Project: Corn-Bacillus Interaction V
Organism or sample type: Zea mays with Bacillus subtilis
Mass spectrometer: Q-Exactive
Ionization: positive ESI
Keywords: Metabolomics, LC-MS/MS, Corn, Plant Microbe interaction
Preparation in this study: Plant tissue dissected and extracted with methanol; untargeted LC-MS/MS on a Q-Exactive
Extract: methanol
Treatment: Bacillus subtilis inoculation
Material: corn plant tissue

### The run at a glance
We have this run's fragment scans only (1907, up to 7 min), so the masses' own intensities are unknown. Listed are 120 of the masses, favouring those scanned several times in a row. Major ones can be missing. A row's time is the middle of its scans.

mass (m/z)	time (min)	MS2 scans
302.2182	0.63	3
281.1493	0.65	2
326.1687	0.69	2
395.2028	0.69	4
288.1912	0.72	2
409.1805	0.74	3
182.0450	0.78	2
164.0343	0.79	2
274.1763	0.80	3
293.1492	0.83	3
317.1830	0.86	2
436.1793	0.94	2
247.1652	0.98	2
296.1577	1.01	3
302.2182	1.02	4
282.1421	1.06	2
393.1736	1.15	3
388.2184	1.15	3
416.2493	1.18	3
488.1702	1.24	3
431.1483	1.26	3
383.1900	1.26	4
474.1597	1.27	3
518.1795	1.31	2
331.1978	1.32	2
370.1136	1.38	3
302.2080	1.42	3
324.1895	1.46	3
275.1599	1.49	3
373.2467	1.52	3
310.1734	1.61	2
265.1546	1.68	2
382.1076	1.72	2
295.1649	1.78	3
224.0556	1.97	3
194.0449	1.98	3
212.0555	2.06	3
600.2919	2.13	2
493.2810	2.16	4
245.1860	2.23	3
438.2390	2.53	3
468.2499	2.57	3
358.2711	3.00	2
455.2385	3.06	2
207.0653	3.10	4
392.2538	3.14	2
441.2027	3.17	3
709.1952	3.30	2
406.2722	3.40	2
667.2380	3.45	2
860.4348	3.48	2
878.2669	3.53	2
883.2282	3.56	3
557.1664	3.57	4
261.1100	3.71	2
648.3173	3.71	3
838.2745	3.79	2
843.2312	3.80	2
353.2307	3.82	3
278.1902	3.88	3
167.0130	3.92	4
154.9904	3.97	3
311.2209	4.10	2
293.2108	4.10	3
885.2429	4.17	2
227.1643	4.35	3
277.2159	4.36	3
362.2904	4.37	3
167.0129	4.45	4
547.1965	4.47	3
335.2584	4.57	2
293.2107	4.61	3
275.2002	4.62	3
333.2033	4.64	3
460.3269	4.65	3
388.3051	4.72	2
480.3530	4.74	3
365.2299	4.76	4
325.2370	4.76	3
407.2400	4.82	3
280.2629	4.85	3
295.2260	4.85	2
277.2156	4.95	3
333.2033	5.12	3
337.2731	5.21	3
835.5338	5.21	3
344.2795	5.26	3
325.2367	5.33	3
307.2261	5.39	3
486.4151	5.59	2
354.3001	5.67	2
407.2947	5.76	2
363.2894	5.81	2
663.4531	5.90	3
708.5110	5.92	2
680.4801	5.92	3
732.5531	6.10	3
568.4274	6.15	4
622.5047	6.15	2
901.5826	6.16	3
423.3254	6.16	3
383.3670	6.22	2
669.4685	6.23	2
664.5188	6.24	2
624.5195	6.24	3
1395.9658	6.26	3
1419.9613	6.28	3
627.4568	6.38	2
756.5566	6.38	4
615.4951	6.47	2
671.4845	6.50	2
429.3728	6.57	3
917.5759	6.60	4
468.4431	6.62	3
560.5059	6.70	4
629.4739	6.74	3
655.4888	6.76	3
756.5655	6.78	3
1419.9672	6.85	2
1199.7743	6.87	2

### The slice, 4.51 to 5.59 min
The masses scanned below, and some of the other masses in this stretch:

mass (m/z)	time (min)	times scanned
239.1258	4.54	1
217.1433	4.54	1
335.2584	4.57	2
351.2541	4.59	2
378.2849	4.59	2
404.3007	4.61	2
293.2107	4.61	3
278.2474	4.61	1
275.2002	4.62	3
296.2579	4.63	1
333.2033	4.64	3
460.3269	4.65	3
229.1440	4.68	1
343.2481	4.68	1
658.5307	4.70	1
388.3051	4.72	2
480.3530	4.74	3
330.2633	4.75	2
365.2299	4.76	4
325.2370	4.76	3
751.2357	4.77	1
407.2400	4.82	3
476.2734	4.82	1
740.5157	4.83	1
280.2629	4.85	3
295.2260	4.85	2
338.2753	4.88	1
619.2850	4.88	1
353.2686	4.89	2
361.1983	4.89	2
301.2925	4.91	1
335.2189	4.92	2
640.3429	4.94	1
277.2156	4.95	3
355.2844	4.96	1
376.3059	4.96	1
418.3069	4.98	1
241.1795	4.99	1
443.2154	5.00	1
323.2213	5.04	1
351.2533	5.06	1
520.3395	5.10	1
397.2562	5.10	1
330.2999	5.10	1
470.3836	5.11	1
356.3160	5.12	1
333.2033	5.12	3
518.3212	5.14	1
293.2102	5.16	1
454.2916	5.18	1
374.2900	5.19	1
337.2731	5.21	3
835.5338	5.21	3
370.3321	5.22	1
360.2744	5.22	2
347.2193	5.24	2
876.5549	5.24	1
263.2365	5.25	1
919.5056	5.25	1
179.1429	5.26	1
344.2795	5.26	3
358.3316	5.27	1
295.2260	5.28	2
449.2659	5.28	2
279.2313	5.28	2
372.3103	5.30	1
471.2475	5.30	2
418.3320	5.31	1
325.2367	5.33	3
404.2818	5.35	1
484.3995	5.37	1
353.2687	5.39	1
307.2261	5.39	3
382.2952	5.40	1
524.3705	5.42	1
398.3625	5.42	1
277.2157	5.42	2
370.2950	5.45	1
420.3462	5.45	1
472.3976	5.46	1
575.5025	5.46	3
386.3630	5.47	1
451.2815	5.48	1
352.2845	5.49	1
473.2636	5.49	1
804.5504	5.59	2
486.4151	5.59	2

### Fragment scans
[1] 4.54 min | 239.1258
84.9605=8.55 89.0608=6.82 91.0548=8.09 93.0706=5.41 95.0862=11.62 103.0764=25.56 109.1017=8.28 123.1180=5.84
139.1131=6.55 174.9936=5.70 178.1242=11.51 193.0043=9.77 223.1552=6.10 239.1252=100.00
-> Ion formula C11H20NaO4+; adduct and structure open. This ion alone may not settle the call.

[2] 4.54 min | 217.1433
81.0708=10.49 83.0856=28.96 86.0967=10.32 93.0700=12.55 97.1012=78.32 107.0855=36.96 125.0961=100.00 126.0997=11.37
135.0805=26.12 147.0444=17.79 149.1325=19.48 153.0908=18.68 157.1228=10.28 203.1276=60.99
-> Precursor loses C2H4O2 to 157.1228. Low-mass fragments fit 157.1228 C9H17O2+, 149.1325 C11H17+, 97.1012 C7H13+, 86.0967 C5H12N+, 83.0856 C6H11+, 81.0708 C6H9+. Formula: undetermined. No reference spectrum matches.

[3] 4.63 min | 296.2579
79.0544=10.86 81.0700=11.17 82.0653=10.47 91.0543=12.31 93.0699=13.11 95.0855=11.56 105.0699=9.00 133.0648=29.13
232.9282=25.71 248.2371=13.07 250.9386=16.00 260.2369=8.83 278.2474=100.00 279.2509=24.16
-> Ion formula C18H34NO2+; adduct and structure open.
Peak formulas, by exact mass:
  79.0544: C6H7+
  81.0700: C6H9+
  82.0653: C5H8N+
  91.0543: C7H7+
  93.0699: C7H9+
  95.0855: C7H11+
  105.0699: C8H9+
  133.0648: C9H9O+
  248.2371: C17H30N+ (loss of CH4O2)
  260.2369: C18H30N+ (loss of 2 H2O)
  278.2474: C18H32NO+ (loss of H2O)

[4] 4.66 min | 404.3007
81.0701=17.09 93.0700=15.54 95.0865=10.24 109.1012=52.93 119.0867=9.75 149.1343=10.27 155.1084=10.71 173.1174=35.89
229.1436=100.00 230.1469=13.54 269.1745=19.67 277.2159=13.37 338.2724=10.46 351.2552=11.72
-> Likely formula C21H38O6 ([M+NH4]+, ion C21H42NO6+).
Peak formulas, by exact mass:
  81.0701: C6H9+
  93.0700: C7H9+
  95.0865: C7H11+
  109.1012: C8H13+
  173.1174: C9H17O3+
  229.1436: C12H21O4+ (loss of C9H21NO2)
  277.2159: C18H29O2+
  351.2552: C21H35O4+ (loss of 2 H2O + NH3)

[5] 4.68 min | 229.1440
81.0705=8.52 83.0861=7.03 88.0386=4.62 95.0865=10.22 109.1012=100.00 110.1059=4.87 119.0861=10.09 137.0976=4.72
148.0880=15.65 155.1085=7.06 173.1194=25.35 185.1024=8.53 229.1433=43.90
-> Likely formula C12H20O4 ([M+H]+, ion C12H21O4+).
Peak formulas, by exact mass:
  81.0705: C6H9+ (loss of C6H12O4)
  83.0861: C6H11+ (loss of C6H10O4)
  95.0865: C7H11+ (loss of C5H10O4)
  109.1012: C8H13+ (loss of C4H8O4)
  119.0861: C9H11+
  148.0880: C10H12O+•
  229.1433: precursor

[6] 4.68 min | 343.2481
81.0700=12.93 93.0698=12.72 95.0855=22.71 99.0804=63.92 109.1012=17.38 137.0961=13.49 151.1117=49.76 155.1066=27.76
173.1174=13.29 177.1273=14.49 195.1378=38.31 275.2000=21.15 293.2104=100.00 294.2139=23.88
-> Tentatively the lipid FA 18:2;O3 methyl ester (C19H34O5, [M+H]+).
Peak formulas, by exact mass:
  81.0700: C6H9+
  93.0698: C7H9+
  95.0855: C7H11+
  99.0804: C6H11O+
  109.1012: C8H13+
  137.0961: C9H13O+
  151.1117: C10H15O+ (loss of C9H20O4)
  155.1066: C9H15O2+ (loss of C10H20O3)
  173.1174: C9H17O3+ (loss of C10H18O2)
  177.1273: C12H17O+
  195.1378: C12H19O2+ (loss of C7H16O3)
  275.2000: C18H27O2+
  293.2104: C18H29O3+

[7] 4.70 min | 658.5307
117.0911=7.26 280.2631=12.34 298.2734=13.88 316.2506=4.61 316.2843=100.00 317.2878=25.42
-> Likely the lipid HexCer 31:1;O2 (C37H71NO8, [M+H]+).
Peak formulas, by exact mass:
  117.0911: C6H13O2+
  280.2631: C18H34NO+
  298.2734: C18H36NO2+
  316.2843: C18H38NO3+

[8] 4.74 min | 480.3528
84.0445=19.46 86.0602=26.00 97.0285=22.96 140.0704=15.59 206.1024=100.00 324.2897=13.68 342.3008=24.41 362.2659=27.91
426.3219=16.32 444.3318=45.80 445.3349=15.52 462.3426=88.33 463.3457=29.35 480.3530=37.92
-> Likely formula C24H49NO8 ([M+H]+, ion C24H50NO8+).
Peak formulas, by exact mass:
  84.0445: C4H6NO+
  86.0602: C4H8NO+
  97.0285: C5H5O2+
  140.0704: C7H10NO2+
  206.1024: C8H16NO5+
  342.3008: C20H40NO3+ (loss of C4H10O5)
  426.3219: C24H44NO5+ (loss of 3 H2O)
  444.3318: C24H46NO6+ (loss of 2 H2O)
  462.3426: C24H48NO7+ (loss of H2O)
  480.3530: precursor

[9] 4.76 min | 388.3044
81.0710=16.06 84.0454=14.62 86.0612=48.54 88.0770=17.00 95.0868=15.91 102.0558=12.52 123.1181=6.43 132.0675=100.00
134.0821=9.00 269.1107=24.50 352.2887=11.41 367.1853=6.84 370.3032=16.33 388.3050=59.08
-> Tentative composition C21H42NO5+. This scan alone may not settle the call.

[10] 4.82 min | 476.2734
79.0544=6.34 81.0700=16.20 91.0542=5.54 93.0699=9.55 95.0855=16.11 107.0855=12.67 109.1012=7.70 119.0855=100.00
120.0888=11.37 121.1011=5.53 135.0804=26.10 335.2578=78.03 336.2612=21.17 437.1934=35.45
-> Ion formula C23H43NO7P+; adduct and structure open.
Peak formulas, by exact mass:
  79.0544: C6H7+
  81.0700: C6H9+
  91.0542: C7H7+
  93.0699: C7H9+
  95.0855: C7H11+
  107.0855: C8H11+
  109.1012: C8H13+
  119.0855: C9H11+
  121.1011: C9H13+
  135.0804: C9H11O+
  335.2578: C21H35O3+ (loss of C2H8NO4P)

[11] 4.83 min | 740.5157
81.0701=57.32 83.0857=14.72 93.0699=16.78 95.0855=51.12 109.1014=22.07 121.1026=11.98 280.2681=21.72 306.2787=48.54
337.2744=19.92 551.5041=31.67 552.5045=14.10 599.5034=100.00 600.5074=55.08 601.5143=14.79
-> Likely formula C41H74NO8P ([M+H]+, ion C41H75NO8P+). Class: Glycerophospholipids.
Peak formulas, by exact mass:
  81.0701: C6H9+
  83.0857: C6H11+
  93.0699: C7H9+
  95.0855: C7H11+
  109.1014: C8H13+
  306.2787: C20H36NO+
  337.2744: C21H37O3+
  551.5041: C35H67O4+ (loss of C6H8NO4P)
  599.5034: C39H67O4+ (loss of C2H8NO4P)
  600.5074: C39H68O4+•

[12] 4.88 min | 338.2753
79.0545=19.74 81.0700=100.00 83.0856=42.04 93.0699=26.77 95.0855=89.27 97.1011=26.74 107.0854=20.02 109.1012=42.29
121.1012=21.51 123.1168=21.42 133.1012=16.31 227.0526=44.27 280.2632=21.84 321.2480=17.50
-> Precursor loses NH3 to 321.2480. Low-mass fragments fit 133.1012 C10H13+, 123.1168 C9H15+, 121.1012 C9H13+, 109.1012 C8H13+, 107.0854 C8H11+, 97.1011 C7H13+, 95.0855 C7H11+, 93.0699 C7H9+, 83.0856 C6H11+, 81.0700 C6H9+, 79.0545 C6H7+. Formula: undetermined. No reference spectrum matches.

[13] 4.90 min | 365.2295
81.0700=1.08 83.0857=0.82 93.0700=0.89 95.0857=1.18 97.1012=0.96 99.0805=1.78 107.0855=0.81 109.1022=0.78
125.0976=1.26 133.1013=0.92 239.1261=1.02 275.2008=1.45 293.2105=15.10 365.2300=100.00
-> This mass peaks at the same time as that of scan 6, and the two masses fit one molecule, C19H34O5, as [M+H]+ there and [M+Na]+ here. That would make the ion C19H34NaO5+.
Peak formulas, by exact mass:
  81.0700: C6H9+
  83.0857: C6H11+
  93.0700: C7H9+
  95.0857: C7H11+
  97.1012: C7H13+
  99.0805: C6H11O+
  107.0855: C8H11+
  133.1013: C10H13+
  239.1261: C11H20NaO4+ (loss of C8H14O)
  275.2008: C18H27O2+
  365.2300: precursor

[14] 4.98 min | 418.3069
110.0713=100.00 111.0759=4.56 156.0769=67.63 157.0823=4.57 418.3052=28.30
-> Likely formula C24H39N3O3 ([M+H]+, ion C24H40N3O3+).
Peak formulas, by exact mass:
  110.0713: C5H8N3+
  156.0769: C6H10N3O2+
  418.3052: precursor

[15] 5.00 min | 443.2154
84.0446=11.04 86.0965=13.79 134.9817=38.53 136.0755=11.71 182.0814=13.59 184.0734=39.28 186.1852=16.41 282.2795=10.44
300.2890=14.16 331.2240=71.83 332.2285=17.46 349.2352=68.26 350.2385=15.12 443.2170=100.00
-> Low-mass fragments fit 86.0965 C5H12N+, 84.0446 C4H6NO+. Formula: undetermined. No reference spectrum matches.

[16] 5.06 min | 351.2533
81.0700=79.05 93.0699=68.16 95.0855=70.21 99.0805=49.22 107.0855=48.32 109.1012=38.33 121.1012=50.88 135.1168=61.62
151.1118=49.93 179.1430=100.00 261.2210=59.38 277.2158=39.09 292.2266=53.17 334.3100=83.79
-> Ion formula C21H35O4+; adduct and structure open.
Peak formulas, by exact mass:
  81.0700: C6H9+
  93.0699: C7H9+
  95.0855: C7H11+
  99.0805: C6H11O+
  107.0855: C8H11+
  109.1012: C8H13+
  121.1012: C9H13+
  135.1168: C10H15+
  151.1118: C10H15O+
  179.1430: C12H19O+ (loss of C9H16O3)
  261.2210: C18H29O+ (loss of C3H6O3)
  277.2158: C18H29O2+ (loss of C3H6O2)

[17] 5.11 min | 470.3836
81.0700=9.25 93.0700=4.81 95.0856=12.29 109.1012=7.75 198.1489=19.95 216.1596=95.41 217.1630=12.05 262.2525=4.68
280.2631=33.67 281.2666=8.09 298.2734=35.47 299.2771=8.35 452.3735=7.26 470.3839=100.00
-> Tentative composition C27H52NO5+.
Peak formulas, by exact mass:
  81.0700: C6H9+
  93.0700: C7H9+
  95.0856: C7H11+
  109.1012: C8H13+
  198.1489: C11H20NO2+
  216.1596: C11H22NO3+
  262.2525: C18H32N+
  280.2631: C18H34NO+ (loss of C9H18O4)
  298.2734: C18H36NO2+ (loss of C9H16O3)
  452.3735: C27H50NO4+ (loss of H2O)
  470.3839: precursor

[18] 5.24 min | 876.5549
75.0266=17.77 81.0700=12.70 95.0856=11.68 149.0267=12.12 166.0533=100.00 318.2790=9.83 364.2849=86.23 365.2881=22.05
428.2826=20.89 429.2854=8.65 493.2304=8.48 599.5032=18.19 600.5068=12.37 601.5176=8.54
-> Tentative composition C45H83NO13P+. This scan alone may not settle the call.
Peak formulas, by exact mass:
  81.0700: C6H9+
  95.0856: C7H11+
  318.2790: C21H36NO+
  364.2849: C22H38NO3+
  599.5032: C39H67O4+
  601.5176: C39H69O4+

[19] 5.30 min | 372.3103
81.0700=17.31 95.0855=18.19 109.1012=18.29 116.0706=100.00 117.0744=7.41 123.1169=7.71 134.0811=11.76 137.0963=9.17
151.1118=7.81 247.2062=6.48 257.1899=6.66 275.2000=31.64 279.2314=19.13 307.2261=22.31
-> Ion formula C21H42NO4+; adduct and structure open.
Peak formulas, by exact mass:
  81.0700: C6H9+
  95.0855: C7H11+
  109.1012: C8H13+
  123.1169: C9H15+
  137.0963: C9H13O+
  151.1118: C10H15O+
  279.2314: C18H31O2+

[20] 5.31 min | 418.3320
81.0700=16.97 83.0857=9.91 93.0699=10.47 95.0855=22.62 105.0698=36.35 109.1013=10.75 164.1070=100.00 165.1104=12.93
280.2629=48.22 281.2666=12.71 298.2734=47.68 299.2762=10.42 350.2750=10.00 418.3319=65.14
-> Ion formula C26H44NO3+; adduct and structure open.
Peak formulas, by exact mass:
  81.0700: C6H9+
  83.0857: C6H11+
  93.0699: C7H9+
  95.0855: C7H11+
  105.0698: C8H9+
  109.1013: C8H13+
  164.1070: C10H14NO+
  280.2629: C18H34NO+ (loss of C8H10O2)
  298.2734: C18H36NO2+ (loss of C8H8O)
  418.3319: precursor

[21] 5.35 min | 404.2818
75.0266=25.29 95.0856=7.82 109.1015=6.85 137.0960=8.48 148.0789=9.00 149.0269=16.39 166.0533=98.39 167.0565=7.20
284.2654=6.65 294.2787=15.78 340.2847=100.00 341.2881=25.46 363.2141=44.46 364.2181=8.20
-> Likely formula C21H41NO4S ([M+H]+, ion C21H42NO4S+).
Peak formulas, by exact mass:
  75.0266: C3H7S+
  95.0856: C7H11+
  109.1015: C8H13+
  137.0960: C9H13O+
  148.0789: C6H14NOS+
  149.0269: C5H9O3S+
  166.0533: C5H12NO3S+
  294.2787: C19H36NO+ (loss of C2H6O3S)
  340.2847: C20H38NO3+ (loss of CH4OS)
Structure candidates for C21H41NO4S [M+H]+, most likely first:
  2-(hexadecanoylamino)-4-methylsulfinylbutanoic acid, CCCCCCCCCCCCCCCC(=O)NC(CCS(C)=O)C(=O)O (in silico): 14%
  other: 86%

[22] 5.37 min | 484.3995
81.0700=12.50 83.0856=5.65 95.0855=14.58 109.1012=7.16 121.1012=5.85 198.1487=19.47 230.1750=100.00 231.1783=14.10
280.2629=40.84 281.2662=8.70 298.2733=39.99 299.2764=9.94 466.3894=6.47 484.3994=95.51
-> Tentative composition C28H54NO5+.
Peak formulas, by exact mass:
  81.0700: C6H9+
  83.0856: C6H11+
  95.0855: C7H11+
  109.1012: C8H13+
  121.1012: C9H13+
  198.1487: C11H20NO2+
  230.1750: C12H24NO3+
  280.2629: C18H34NO+
  298.2733: C18H36NO2+ (loss of C10H18O3)
  466.3894: C28H52NO4+ (loss of H2O)
  484.3994: precursor

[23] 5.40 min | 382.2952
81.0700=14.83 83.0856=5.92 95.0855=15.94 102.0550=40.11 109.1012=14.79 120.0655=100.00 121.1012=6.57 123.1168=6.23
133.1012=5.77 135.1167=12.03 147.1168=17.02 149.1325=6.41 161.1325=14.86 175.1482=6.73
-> Ion formula C22H40NO4+; adduct and structure open.
Peak formulas, by exact mass:
  81.0700: C6H9+
  83.0856: C6H11+
  95.0855: C7H11+
  102.0550: C4H8NO2+
  109.1012: C8H13+
  120.0655: C4H10NO3+
  121.1012: C9H13+
  123.1168: C9H15+
  133.1012: C10H13+
  135.1167: C10H15+
  147.1168: C11H15+
  149.1325: C11H17+
  161.1325: C12H17+
  175.1482: C13H19+

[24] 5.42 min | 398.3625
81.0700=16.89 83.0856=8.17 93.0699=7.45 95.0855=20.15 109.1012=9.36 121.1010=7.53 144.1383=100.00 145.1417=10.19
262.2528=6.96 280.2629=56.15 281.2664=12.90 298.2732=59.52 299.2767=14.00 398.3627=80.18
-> Likely the lipid Cer 24:1;O2 (C24H47NO3, [M+H]+).
Peak formulas, by exact mass:
  81.0700: C6H9+
  83.0856: C6H11+
  93.0699: C7H9+
  95.0855: C7H11+
  109.1012: C8H13+
  121.1010: C9H13+
  144.1383: C8H18NO+
  280.2629: C18H34NO+ (loss of C6H14O2)
  298.2732: C18H36NO2+ (loss of C6H12O)
  398.3627: precursor

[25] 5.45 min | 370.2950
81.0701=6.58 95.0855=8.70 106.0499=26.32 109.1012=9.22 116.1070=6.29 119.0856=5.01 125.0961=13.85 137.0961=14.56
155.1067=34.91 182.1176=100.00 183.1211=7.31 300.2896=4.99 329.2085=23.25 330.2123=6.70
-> Tentative composition C21H40NO4+.
Peak formulas, by exact mass:
  81.0701: C6H9+
  95.0855: C7H11+
  106.0499: C3H8NO3+
  109.1012: C8H13+
  116.1070: C6H14NO+
  119.0856: C9H11+
  125.0961: C8H13O+
  137.0961: C9H13O+
  155.1067: C9H15O2+
  182.1176: C10H16NO2+ (loss of C11H24O2)
  300.2896: C18H38NO2+ (loss of C3H2O2)

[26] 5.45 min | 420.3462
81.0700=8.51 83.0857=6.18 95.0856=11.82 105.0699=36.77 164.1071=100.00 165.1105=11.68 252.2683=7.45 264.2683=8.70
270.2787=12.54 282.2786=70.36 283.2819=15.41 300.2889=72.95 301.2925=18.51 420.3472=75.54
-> Elutes with scan 24, and together they fit one molecule, C24H47NO3, as [M+H]+ there and [M+Na]+ here. From this scan alone: Likely formula C26H45NO3 ([M+H]+, ion C26H46NO3+).
Peak formulas, by exact mass:
  81.0700: C6H9+
  83.0857: C6H11+
  95.0856: C7H11+
  105.0699: C8H9+
  164.1071: C10H14NO+
  252.2683: C17H34N+ (loss of C9H12O3)
  264.2683: C18H34N+ (loss of C8H12O3)
  270.2787: C17H36NO+ (loss of C9H10O2)
  282.2786: C18H36NO+ (loss of C8H10O2)
  300.2889: C18H38NO2+ (loss of C8H8O)
  420.3472: precursor

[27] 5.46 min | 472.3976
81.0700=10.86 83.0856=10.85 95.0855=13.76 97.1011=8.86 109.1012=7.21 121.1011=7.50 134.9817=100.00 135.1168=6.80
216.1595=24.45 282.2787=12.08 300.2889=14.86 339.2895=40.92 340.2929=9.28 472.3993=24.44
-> Tentative composition C27H54NO5+.
Peak formulas, by exact mass:
  81.0700: C6H9+
  83.0856: C6H11+
  95.0855: C7H11+
  97.1011: C7H13+
  109.1012: C8H13+
  121.1011: C9H13+
  135.1168: C10H15+
  216.1595: C11H22NO3+
  282.2787: C18H36NO+ (loss of C9H18O4)
  300.2889: C18H38NO2+ (loss of C9H16O3)
  339.2895: C21H39O3+ (loss of C6H15NO2)
  472.3993: precursor

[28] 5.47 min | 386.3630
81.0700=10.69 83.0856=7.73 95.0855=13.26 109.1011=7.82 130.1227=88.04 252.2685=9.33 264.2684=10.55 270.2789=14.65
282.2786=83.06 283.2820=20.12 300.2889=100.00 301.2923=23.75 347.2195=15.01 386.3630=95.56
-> Likely formula C23H47NO3 ([M+H]+, ion C23H48NO3+).
Peak formulas, by exact mass:
  81.0700: C6H9+
  83.0856: C6H11+
  95.0855: C7H11+
  109.1011: C8H13+
  130.1227: C7H16NO+
  252.2685: C17H34N+ (loss of C6H14O3)
  270.2789: C17H36NO+ (loss of C6H12O2)
  282.2786: C18H36NO+ (loss of C5H12O2)
  300.2889: C18H38NO2+ (loss of C5H10O)
  386.3630: precursor

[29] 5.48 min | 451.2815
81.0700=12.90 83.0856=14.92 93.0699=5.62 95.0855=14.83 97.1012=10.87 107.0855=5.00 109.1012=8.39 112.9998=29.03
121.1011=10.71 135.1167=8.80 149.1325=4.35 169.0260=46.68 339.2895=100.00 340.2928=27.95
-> Tentatively CCCCCCCCC=CCCCCCCCC(=O)OCC(O)COP(=O)(O)OC or a related isomer (C22H43O7P, [M+H]+).
Peak formulas, by exact mass:
  81.0700: C6H9+
  83.0856: C6H11+
  93.0699: C7H9+
  95.0855: C7H11+
  97.1012: C7H13+
  107.0855: C8H11+
  109.1012: C8H13+
  112.9998: CH6O4P+
  121.1011: C9H13+
  135.1167: C10H15+
  149.1325: C11H17+
  169.0260: C4H10O5P+
  339.2895: C21H39O3+ (loss of CH5O4P)

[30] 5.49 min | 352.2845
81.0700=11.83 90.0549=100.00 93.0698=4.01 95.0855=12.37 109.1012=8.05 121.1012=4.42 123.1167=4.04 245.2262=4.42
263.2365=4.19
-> Tentatively the lipid FA 18:2 amide of alanine (C21H37NO3, [M+H]+).
Peak formulas, by exact mass:
  81.0700: C6H9+
  90.0549: C3H8NO2+
  93.0698: C7H9+
  95.0855: C7H11+
  109.1012: C8H13+
  121.1012: C9H13+
  123.1167: C9H15+
  245.2262: C18H29+ (loss of C3H9NO3)
  263.2365: C18H31O+ (loss of C3H7NO2)

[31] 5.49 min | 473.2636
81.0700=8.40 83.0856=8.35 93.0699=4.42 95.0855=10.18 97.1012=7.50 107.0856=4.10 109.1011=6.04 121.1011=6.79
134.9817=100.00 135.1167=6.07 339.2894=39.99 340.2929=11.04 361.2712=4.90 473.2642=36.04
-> Appears at about the same time as scan 29, and together they fit one molecule, C22H43O7P, as [M+H]+ there and [M+Na]+ here. Tentatively CCCCCCCCC=CCCCCCCCC(=O)OCC(O)COP(=O)(O)OC or a related isomer (C22H43O7P, [M+Na]+).
Peak formulas, by exact mass:
  81.0700: C6H9+
  83.0856: C6H11+
  93.0699: C7H9+
  95.0855: C7H11+
  97.1012: C7H13+
  107.0856: C8H11+
  109.1011: C8H13+
  121.1011: C9H13+
  134.9817: CH5NaO4P+
  135.1167: C10H15+
  339.2894: C21H39O3+ (loss of CH4NaO4P)
  361.2712: C21H38NaO3+ (loss of CH5O4P)
  473.2642: precursor
Structure candidates for C22H43O7P [M+Na]+, most likely first:
  CCCCCCCCC=CCCCCCCCC(=O)OCC(O)COP(=O)(O)OC: 36%
  CCCCCCCCC=CCCCCCCCC(=O)OC(CO)COP(=O)(O)OC: 16%
  other: 48%

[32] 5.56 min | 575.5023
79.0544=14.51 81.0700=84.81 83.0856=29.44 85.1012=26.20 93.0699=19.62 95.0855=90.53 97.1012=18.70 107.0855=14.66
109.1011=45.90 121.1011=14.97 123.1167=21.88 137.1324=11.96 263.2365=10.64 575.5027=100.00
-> Ranked ion formulas (unconfirmed): C37H67O4+ 0.79. If C37H67O4+: fragments: 263.2365 C18H31O+, 137.1324 C10H17+, 123.1167 C9H15+, 121.1011 C9H13+, 109.1011 C8H13+, 107.0855 C8H11+, 97.1012 C7H13+, 95.0855 C7H11+, 93.0699 C7H9+, 85.1012 C6H13+, 83.0856 C6H11+, 81.0700 C6H9+, 79.0544 C6H7+. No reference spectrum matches.

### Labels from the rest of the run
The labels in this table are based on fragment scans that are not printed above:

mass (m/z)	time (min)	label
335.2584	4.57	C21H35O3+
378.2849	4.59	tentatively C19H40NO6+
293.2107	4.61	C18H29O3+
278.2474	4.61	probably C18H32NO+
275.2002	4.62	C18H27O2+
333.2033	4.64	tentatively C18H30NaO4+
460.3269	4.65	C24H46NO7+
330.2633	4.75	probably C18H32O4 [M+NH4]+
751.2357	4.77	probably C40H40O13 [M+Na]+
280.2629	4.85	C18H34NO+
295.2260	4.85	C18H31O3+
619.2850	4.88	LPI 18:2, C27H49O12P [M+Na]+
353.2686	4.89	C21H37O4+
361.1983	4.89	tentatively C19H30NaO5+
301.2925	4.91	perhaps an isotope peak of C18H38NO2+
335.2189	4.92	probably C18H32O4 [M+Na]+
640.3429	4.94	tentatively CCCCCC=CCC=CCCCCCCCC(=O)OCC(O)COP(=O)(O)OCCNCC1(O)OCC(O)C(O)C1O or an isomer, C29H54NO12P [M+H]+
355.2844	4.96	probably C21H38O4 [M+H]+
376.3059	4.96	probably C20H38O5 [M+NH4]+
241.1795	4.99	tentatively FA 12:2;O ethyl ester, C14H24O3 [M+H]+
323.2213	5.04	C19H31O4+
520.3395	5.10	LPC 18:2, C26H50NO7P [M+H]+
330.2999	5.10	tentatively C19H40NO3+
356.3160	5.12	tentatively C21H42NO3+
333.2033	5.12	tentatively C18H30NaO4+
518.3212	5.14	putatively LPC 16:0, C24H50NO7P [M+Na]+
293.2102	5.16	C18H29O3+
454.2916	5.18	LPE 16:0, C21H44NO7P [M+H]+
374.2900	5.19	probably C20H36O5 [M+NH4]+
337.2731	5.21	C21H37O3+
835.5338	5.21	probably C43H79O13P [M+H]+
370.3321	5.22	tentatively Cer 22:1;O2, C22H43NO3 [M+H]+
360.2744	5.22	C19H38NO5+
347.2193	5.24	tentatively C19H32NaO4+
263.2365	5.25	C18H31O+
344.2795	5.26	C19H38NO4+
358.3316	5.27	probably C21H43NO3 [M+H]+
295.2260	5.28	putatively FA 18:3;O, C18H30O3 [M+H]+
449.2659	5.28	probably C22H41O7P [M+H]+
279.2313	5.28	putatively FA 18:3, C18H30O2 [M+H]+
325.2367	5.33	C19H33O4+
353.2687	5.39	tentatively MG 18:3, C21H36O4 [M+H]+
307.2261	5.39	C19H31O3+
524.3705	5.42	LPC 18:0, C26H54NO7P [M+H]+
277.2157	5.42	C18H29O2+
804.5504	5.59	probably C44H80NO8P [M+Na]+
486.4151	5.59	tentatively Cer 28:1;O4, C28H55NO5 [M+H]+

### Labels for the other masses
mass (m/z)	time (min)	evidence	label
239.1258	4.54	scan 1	probably C11H20NaO4+
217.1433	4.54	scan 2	no label
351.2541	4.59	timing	probably [M+H-2H2O]+ of the molecule that gives 404.3007 (C21H38O6)
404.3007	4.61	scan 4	probably C21H38O6 [M+NH4]+
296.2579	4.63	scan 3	C18H34NO2+
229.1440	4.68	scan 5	probably C12H20O4 [M+H]+
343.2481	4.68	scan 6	tentatively FA 18:2;O3 methyl ester, C19H34O5 [M+H]+
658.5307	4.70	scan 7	likely HexCer 31:1;O2, C37H71NO8 [M+H]+
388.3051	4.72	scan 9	tentatively C21H42NO5+
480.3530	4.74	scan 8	probably C24H49NO8 [M+H]+
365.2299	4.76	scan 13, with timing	probably [M+Na]+ of the molecule that gives 343.2481 (tentatively FA 18:2;O3 methyl ester)
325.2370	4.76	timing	probably [M+H-H2O]+ of the molecule that gives 343.2481 (tentatively FA 18:2;O3 methyl ester)
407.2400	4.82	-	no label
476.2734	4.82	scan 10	C23H43NO7P+
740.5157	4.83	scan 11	probably C41H74NO8P [M+H]+
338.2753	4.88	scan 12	no label
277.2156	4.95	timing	probably [M+H-2H2O]+ of the molecule that gives 335.2189 (C18H32O4)
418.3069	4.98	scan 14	probably C24H39N3O3 [M+H]+
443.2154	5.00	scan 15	no label
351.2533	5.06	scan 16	C21H35O4+
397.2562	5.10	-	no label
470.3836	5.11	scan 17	tentatively C27H52NO5+
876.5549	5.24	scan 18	tentatively C45H83NO13P+
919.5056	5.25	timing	probably [2M+Na]+ of the molecule that gives 449.2659 (C22H41O7P)
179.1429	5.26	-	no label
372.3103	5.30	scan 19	C21H42NO4+
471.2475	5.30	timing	probably [M+Na]+ of the molecule that gives 449.2659 (C22H41O7P)
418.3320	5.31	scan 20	C26H44NO3+
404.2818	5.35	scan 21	probably C21H41NO4S [M+H]+
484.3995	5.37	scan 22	tentatively C28H54NO5+
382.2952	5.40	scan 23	C22H40NO4+
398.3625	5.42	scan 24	likely Cer 24:1;O2, C24H47NO3 [M+H]+
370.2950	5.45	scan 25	tentatively C21H40NO4+
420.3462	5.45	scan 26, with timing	probably C26H45NO3 [M+H]+, though it may just be [M+Na]+ of the molecule that gives 398.3625 (likely Cer 24:1;O2)
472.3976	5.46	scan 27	tentatively C27H54NO5+
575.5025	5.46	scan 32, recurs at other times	no label (perhaps background, or a peak's tail)
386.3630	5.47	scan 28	probably C23H47NO3 [M+H]+
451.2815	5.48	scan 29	tentatively CCCCCCCCC=CCCCCCCCC(=O)OCC(O)COP(=O)(O)OC or an isomer, C22H43O7P [M+H]+
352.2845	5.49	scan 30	tentatively FA 18:2 amide of alanine, C21H37NO3 [M+H]+
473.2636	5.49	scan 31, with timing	probably [M+Na]+ of the molecule that gives 451.2815 (tentatively CCCCCCCCC=CCCCCCCCC(=O)OCC(O)COP(=O)(O)OC or an isomer)

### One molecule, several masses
- At 4.61 min, 2 masses probably come from one molecule, C21H38O6: 404.3007 [M+NH4]+ and 351.2541 [M+H-2H2O]+.
- At 4.68 min, 3 masses probably come from one molecule, tentatively FA 18:2;O3 methyl ester (C19H34O5): 343.2481 [M+H]+, 365.2299 [M+Na]+ and 325.2370 [M+H-H2O]+.
- At 4.92 min, 2 masses probably come from one molecule, C18H32O4: 335.2189 [M+Na]+ and 277.2156 [M+H-2H2O]+.
- At 5.28 min, 3 masses probably come from one molecule, C22H41O7P: 449.2659 [M+H]+, 471.2475 [M+Na]+ and 919.5056 [2M+Na]+.
- At 5.48 min, 2 masses probably come from one molecule, tentatively CCCCCCCCC=CCCCCCCCC(=O)OCC(O)COP(=O)(O)OC or an isomer (C22H43O7P): 451.2815 [M+H]+ and 473.2636 [M+Na]+.